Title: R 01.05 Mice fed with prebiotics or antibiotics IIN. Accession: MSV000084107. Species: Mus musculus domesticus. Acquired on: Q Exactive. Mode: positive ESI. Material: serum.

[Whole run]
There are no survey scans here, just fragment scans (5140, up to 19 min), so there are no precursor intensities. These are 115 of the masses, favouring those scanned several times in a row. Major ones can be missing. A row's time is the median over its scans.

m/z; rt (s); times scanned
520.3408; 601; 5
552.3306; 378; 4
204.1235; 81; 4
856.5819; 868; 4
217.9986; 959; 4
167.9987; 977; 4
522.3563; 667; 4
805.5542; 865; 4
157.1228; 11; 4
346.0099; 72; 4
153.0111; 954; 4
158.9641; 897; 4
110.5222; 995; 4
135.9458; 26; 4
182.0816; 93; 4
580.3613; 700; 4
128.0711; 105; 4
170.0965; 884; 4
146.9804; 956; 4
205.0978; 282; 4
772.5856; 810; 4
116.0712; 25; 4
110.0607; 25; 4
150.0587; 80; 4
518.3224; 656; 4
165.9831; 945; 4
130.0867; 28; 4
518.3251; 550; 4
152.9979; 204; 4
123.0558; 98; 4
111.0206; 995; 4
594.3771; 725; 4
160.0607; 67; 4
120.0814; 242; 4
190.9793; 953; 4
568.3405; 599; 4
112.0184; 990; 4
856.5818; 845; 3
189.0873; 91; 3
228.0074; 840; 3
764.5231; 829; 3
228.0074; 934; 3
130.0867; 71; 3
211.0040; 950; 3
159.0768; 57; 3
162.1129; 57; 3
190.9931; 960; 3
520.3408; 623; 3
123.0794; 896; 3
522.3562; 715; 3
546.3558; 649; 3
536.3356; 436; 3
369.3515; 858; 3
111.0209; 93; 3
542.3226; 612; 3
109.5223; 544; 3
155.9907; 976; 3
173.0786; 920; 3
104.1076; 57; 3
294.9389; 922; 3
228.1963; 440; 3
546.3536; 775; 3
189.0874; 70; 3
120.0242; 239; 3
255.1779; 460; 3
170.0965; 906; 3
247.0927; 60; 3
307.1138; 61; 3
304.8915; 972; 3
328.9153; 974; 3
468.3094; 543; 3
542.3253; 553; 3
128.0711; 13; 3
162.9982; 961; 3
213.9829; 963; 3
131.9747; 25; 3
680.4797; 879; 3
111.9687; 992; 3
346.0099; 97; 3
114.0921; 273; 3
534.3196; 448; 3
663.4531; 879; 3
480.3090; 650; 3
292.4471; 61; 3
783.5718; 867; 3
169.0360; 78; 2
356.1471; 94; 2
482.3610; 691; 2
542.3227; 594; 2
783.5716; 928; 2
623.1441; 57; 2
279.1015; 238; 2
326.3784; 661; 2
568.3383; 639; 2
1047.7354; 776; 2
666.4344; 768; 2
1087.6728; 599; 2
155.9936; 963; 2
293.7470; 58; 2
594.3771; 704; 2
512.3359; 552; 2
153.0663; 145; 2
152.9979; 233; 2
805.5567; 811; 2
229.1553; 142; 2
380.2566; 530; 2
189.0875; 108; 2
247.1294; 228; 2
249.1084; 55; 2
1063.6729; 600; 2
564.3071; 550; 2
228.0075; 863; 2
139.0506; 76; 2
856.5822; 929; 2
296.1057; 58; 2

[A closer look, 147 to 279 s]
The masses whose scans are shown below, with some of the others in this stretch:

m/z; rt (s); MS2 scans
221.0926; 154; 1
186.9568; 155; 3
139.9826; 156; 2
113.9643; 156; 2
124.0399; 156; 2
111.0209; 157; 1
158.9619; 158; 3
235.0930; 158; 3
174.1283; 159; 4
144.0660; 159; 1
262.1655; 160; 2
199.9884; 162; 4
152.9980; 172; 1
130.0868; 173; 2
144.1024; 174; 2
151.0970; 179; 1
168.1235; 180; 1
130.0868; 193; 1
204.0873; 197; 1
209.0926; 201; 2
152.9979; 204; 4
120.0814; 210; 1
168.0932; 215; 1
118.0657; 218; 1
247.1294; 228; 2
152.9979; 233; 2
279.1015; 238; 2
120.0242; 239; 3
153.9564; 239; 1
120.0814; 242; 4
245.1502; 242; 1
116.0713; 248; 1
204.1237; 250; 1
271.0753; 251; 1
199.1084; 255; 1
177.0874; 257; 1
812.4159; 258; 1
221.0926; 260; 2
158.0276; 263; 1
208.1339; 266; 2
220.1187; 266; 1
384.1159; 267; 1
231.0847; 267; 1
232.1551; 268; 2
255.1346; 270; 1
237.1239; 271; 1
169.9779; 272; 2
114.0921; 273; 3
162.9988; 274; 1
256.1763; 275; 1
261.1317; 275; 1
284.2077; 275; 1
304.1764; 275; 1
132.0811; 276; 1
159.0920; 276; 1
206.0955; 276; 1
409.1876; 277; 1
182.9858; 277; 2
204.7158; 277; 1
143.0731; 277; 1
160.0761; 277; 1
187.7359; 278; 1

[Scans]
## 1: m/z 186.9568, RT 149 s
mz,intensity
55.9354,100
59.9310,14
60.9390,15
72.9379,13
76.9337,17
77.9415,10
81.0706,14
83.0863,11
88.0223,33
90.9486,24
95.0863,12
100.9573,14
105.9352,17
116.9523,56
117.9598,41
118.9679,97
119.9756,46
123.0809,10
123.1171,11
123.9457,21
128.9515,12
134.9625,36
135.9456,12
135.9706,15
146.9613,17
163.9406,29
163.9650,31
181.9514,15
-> Likely inorganic or metal-containing ion. (p = 0.80)

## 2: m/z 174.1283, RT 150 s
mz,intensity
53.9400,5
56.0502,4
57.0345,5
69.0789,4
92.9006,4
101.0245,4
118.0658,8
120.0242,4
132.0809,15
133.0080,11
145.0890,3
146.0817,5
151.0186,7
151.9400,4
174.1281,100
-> The ion is C12H16N+.

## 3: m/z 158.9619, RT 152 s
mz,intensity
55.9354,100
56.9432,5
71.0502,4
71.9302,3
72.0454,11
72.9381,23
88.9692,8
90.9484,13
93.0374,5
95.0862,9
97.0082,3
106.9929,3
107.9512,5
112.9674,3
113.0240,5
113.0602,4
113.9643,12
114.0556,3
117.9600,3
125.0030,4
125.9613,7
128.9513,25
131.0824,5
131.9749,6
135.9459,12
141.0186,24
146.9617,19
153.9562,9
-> Likely salt cluster ion. (p = 0.97)

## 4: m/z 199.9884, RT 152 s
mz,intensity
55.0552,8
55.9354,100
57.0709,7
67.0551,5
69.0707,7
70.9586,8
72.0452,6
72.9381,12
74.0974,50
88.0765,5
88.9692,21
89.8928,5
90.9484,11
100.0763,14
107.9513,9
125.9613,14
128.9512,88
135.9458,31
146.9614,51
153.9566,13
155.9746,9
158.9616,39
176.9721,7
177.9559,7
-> Likely inorganic or metal-containing ion. (p = 0.80)

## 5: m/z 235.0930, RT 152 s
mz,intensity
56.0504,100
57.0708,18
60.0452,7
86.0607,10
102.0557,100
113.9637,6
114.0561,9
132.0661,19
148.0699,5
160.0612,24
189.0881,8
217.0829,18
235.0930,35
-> [M+H]+ of C8H14N2O6; best candidate, uncertain: Ethylenediaminetriacetic acid, O=C(O)CNCCN(CC(=O)O)CC(=O)O. (p = 0.69).
Structure candidates for C8H14N2O6 [M+H]+, most likely first: Ethylenediaminetriacetic acid, O=C(O)CNCCN(CC(=O)O)CC(=O)O 0.69; something else 0.31
Peaks: 56.0504 C3H6N+; 57.0708 C4H9+; 60.0452 C2H6NO+; 86.0607 C4H8NO+; 102.0557 C4H8NO2+; 114.0561 C5H8NO2+; 132.0661 C5H10NO3+; 160.0612 C6H10NO4+; 189.0881 C7H13N2O4+; 217.0829 C8H13N2O5+; 235.0930 C8H15N2O6+ precursor

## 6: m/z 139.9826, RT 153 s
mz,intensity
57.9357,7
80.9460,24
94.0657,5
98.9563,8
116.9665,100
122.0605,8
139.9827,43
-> Likely inorganic or metal-containing ion. (p = 0.80)

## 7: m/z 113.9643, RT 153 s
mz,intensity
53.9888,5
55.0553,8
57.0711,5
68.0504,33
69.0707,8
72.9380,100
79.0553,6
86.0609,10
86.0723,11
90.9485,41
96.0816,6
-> Probably not a sample metabolite as such: iron adduct ion, FeC2H4NO+. (p = 0.97)

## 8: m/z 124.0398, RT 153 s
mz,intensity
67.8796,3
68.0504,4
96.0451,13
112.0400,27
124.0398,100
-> Ion formula probably C6H6NO2+. (p = 0.86).
Peaks: 68.0504 C4H6N+; 96.0451 C5H6NO+; 124.0398 C6H6NO2+ precursor

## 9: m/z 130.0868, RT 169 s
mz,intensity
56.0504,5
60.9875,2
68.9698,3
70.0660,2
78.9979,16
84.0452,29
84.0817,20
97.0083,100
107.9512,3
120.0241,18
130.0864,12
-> The ion is C6H12NO2+. Much of the strong signal is not assigned to this ion.

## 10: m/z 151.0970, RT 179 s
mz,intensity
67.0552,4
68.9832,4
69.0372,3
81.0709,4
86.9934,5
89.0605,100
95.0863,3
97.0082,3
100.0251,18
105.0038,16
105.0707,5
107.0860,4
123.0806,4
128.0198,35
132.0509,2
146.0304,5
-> [M+H]+ of C6H14O4, probably Triethylene glycol, OCCOCCOCCO. (p = 0.79). Likely class: Organooxygen compounds.
Structure candidates for C6H14O4 [M+H]+, most likely first: Triethylene glycol, OCCOCCOCCO 0.79; something else 0.21
Peaks: 67.0552 C5H7+; 89.0605 C4H9O2+

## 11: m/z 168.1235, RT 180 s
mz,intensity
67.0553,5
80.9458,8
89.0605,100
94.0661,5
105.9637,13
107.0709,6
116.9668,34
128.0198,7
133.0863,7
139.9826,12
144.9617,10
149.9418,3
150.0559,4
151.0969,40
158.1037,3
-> Comes out with scan 10, and together they fit one molecule, C6H14O4, as [M+H]+ there and [M+NH4]+ here. [M+NH4]+ of C6H14O4, probably Triethylene glycol, OCCOCCOCCO. (p = 0.81). Likely class: Organooxygen compounds.
Structure candidates for C6H14O4 [M+NH4]+, most likely first: Triethylene glycol, OCCOCCOCCO 0.81; something else 0.19
Peaks: 67.0553 C5H7+; 89.0605 C4H9O2+; 107.0709 C4H11O3+; 133.0863 C6H13O3+; 151.0969 C6H15O4+

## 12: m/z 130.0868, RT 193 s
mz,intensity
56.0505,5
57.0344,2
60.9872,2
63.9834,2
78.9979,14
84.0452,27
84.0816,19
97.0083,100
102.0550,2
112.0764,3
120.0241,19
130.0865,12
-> The ion is C6H12NO2+. Much of the strong signal is not assigned to this ion.

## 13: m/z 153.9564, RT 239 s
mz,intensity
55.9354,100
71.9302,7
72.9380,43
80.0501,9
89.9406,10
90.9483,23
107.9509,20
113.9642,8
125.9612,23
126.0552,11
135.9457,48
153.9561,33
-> Likely inorganic or metal-containing ion. (p = 0.80)

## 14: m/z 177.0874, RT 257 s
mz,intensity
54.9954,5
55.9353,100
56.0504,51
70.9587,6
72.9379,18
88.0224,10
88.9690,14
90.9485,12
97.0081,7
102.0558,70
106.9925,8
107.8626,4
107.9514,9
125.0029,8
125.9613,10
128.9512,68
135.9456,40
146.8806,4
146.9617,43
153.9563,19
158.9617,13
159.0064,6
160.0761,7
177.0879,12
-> The ion is C6H13N2O4+. Much of the strong signal is not assigned to this ion.

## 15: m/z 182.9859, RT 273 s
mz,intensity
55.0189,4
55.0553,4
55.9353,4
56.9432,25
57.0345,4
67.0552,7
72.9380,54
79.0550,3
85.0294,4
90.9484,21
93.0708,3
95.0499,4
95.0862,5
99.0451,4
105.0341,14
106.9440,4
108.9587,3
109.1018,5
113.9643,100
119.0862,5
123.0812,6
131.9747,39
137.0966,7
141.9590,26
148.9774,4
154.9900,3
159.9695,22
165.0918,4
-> Likely inorganic or metal-containing ion. This scan alone may not settle the call. (p = 0.75)

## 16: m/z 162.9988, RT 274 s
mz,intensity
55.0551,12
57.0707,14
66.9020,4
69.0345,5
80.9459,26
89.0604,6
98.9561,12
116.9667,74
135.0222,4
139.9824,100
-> Likely inorganic or metal-containing ion. (p = 0.80)

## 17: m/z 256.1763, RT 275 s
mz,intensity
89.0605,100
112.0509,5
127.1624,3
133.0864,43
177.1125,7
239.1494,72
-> C10H22O6, seen as [M+NH4]+; assigned to pentaethylene glycol, OCCOCCOCCOCCOCCO. (p = 0.91). Likely class: Organooxygen compounds.
Structure candidates for C10H22O6 [M+NH4]+, most likely first: pentaethylene glycol, OCCOCCOCCOCCOCCO 0.91; something else 0.09
Peaks: 89.0605 C4H9O2+; 133.0864 C6H13O3+; 177.1125 C8H17O4+; 239.1494 C10H23O6+

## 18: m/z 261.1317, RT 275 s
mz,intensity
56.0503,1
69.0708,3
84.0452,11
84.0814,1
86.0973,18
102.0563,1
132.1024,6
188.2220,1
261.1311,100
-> Appears at about the same time as scan 17, and together they fit one molecule, C10H22O6, as [M+NH4]+ there and [M+Na]+ here. Going by this scan only: By mass alone: 102.0563 C4H8NO2+, 86.0973 C5H12N+, 84.0814 C5H10N+, 84.0452 C4H6NO+, 69.0708 C5H9+, 56.0503 C3H6N+. Possible markers: 86.0973 (leucine or isoleucine immonium), 84.0452 (glutamate or glutamine fragment). Formula: undetermined. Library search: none.

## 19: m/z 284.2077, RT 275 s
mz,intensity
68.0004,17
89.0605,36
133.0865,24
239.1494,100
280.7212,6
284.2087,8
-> Likely formula C12H26O6 ([M+NH4]+, ion C12H30NO6+). This scan alone may not settle the call. (p = 0.85).
Structure candidates for C12H26O6 [M+NH4]+, most likely first: 3,6,9,12,15-Pentaoxaheptadecan-1-ol, CCOCCOCCOCCOCCOCCO 0.49; something else 0.51
Peaks: 89.0605 C4H9O2+; 133.0865 C6H13O3+; 239.1494 C10H23O6+; 284.2087 C12H30NO6+ precursor

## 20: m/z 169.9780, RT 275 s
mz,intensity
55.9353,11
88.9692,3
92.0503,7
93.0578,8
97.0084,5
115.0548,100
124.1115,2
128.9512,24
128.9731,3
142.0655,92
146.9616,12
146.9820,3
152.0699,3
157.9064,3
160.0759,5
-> Likely inorganic or metal-containing ion. This scan alone may not settle the call. (p = 0.76)

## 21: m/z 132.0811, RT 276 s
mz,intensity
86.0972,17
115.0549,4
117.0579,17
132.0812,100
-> The ion is C9H10N+. (p = 1.00). Likely class: Indoles and derivatives.
Peaks: 115.0549 C9H7+; 117.0579 C8H7N+•; 132.0812 C9H10N+ precursor

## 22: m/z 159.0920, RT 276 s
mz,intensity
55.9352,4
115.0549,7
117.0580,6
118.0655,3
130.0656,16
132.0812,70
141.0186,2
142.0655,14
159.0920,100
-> Likely formula C10H10N2 ([M+H]+, ion C10H11N2+). (p = 0.81).
Structure candidates for C10H10N2 [M+H]+, most likely first: 1,2,3,4-tetrahydropyrrolo[2,3-b]indole, c1ccc2c3c([nH]c2c1)NCC3 0.15; something else 0.85
Peaks: 115.0549 C9H7+; 118.0655 C8H8N+; 130.0656 C9H8N+; 132.0812 C9H10N+; 142.0655 C10H8N+; 159.0920 C10H11N2+ precursor

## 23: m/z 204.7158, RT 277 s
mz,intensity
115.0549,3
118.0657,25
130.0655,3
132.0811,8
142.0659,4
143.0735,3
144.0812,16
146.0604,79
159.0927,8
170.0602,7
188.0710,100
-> Formula: undetermined. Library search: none.

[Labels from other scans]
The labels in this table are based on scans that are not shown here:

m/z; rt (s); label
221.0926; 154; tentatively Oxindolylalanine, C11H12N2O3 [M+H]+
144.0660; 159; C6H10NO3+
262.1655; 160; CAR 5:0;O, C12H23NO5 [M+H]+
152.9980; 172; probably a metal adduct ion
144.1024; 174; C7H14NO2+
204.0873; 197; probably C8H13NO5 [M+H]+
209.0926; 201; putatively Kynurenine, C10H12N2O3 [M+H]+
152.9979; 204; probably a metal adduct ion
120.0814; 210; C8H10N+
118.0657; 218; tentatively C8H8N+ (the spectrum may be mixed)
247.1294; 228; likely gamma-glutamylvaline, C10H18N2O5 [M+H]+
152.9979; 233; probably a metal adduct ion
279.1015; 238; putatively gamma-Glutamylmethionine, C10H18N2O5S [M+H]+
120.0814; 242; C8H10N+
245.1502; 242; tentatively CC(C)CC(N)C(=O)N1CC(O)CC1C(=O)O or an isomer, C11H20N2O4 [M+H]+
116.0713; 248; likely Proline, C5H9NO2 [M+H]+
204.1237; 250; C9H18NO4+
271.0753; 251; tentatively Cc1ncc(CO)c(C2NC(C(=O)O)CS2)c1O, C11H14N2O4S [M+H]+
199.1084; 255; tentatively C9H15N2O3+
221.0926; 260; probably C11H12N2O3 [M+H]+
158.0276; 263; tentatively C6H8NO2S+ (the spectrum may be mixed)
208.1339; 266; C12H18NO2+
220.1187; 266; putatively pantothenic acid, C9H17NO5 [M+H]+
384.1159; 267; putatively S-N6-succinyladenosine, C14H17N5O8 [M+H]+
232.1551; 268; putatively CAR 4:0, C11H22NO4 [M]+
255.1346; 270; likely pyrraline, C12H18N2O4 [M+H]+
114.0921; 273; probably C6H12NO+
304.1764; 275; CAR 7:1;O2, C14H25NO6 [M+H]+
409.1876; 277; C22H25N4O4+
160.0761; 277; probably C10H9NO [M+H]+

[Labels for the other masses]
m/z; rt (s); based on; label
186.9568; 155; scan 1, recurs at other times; probably an inorganic or metal-containing ion (perhaps background, or a peak's tail)
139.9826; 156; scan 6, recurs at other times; probably an inorganic or metal-containing ion (perhaps background, or a peak's tail)
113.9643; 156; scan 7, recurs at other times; probably an iron adduct ion (perhaps background, or a peak's tail)
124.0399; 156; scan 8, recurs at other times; tentatively C6H6NO2+ (perhaps background, or a peak's tail)
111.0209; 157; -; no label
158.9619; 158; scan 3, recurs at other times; probably a salt cluster ion (perhaps background, or a peak's tail)
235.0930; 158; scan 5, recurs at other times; tentatively Ethylenediaminetriacetic acid, C8H14N2O6 [M+H]+ (perhaps background, or a peak's tail)
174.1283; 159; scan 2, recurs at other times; probably C12H16N+ (perhaps background, or a peak's tail)
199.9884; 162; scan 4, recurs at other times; probably an inorganic or metal-containing ion (perhaps background, or a peak's tail)
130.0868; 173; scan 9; probably C6H12NO2+ (the spectrum may be mixed)
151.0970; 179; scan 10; likely Triethylene glycol, C6H14O4 [M+H]+, usually a lab contaminant
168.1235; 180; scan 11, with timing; probably [M+NH4]+ of the molecule that gives 151.0970 (likely Triethylene glycol), usually a lab contaminant
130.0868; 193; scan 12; probably C6H12NO2+ (the spectrum may be mixed)
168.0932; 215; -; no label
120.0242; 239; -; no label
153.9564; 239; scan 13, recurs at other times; probably an inorganic or metal-containing ion (perhaps background, or a peak's tail)
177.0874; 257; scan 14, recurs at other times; probably C6H13N2O4+ (the spectrum may be mixed) (perhaps background, or a peak's tail)
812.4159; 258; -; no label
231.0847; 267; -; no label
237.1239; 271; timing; probably [M+H-H2O]+ of the molecule that gives 255.1346 (likely pyrraline)
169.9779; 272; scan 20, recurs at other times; probably an inorganic or metal-containing ion (perhaps background, or a peak's tail)
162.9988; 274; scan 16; probably an inorganic or metal-containing ion
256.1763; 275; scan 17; pentaethylene glycol, C10H22O6 [M+NH4]+, usually a lab contaminant
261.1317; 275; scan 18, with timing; probably [M+Na]+ of the molecule that gives 256.1763 (pentaethylene glycol), usually a lab contaminant
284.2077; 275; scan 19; probably C12H26O6 [M+NH4]+
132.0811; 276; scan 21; C9H10N+
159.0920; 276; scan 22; probably C10H10N2 [M+H]+
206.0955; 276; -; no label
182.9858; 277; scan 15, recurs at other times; probably an inorganic or metal-containing ion (perhaps background, or a peak's tail)
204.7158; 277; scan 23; no label
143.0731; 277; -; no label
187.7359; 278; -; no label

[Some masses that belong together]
- At 179 s, 2 masses probably come from one molecule, likely Triethylene glycol (C6H14O4), usually a lab contaminant: 151.0970 [M+H]+ and 168.1235 [M+NH4]+.
- At 270 s, 2 masses probably come from one molecule, likely pyrraline (C12H18N2O4): 255.1346 [M+H]+ and 237.1239 [M+H-H2O]+.
- At 275 s, 2 masses probably come from one molecule, pentaethylene glycol (C10H22O6), usually a lab contaminant: 256.1763 [M+NH4]+ and 261.1317 [M+Na]+.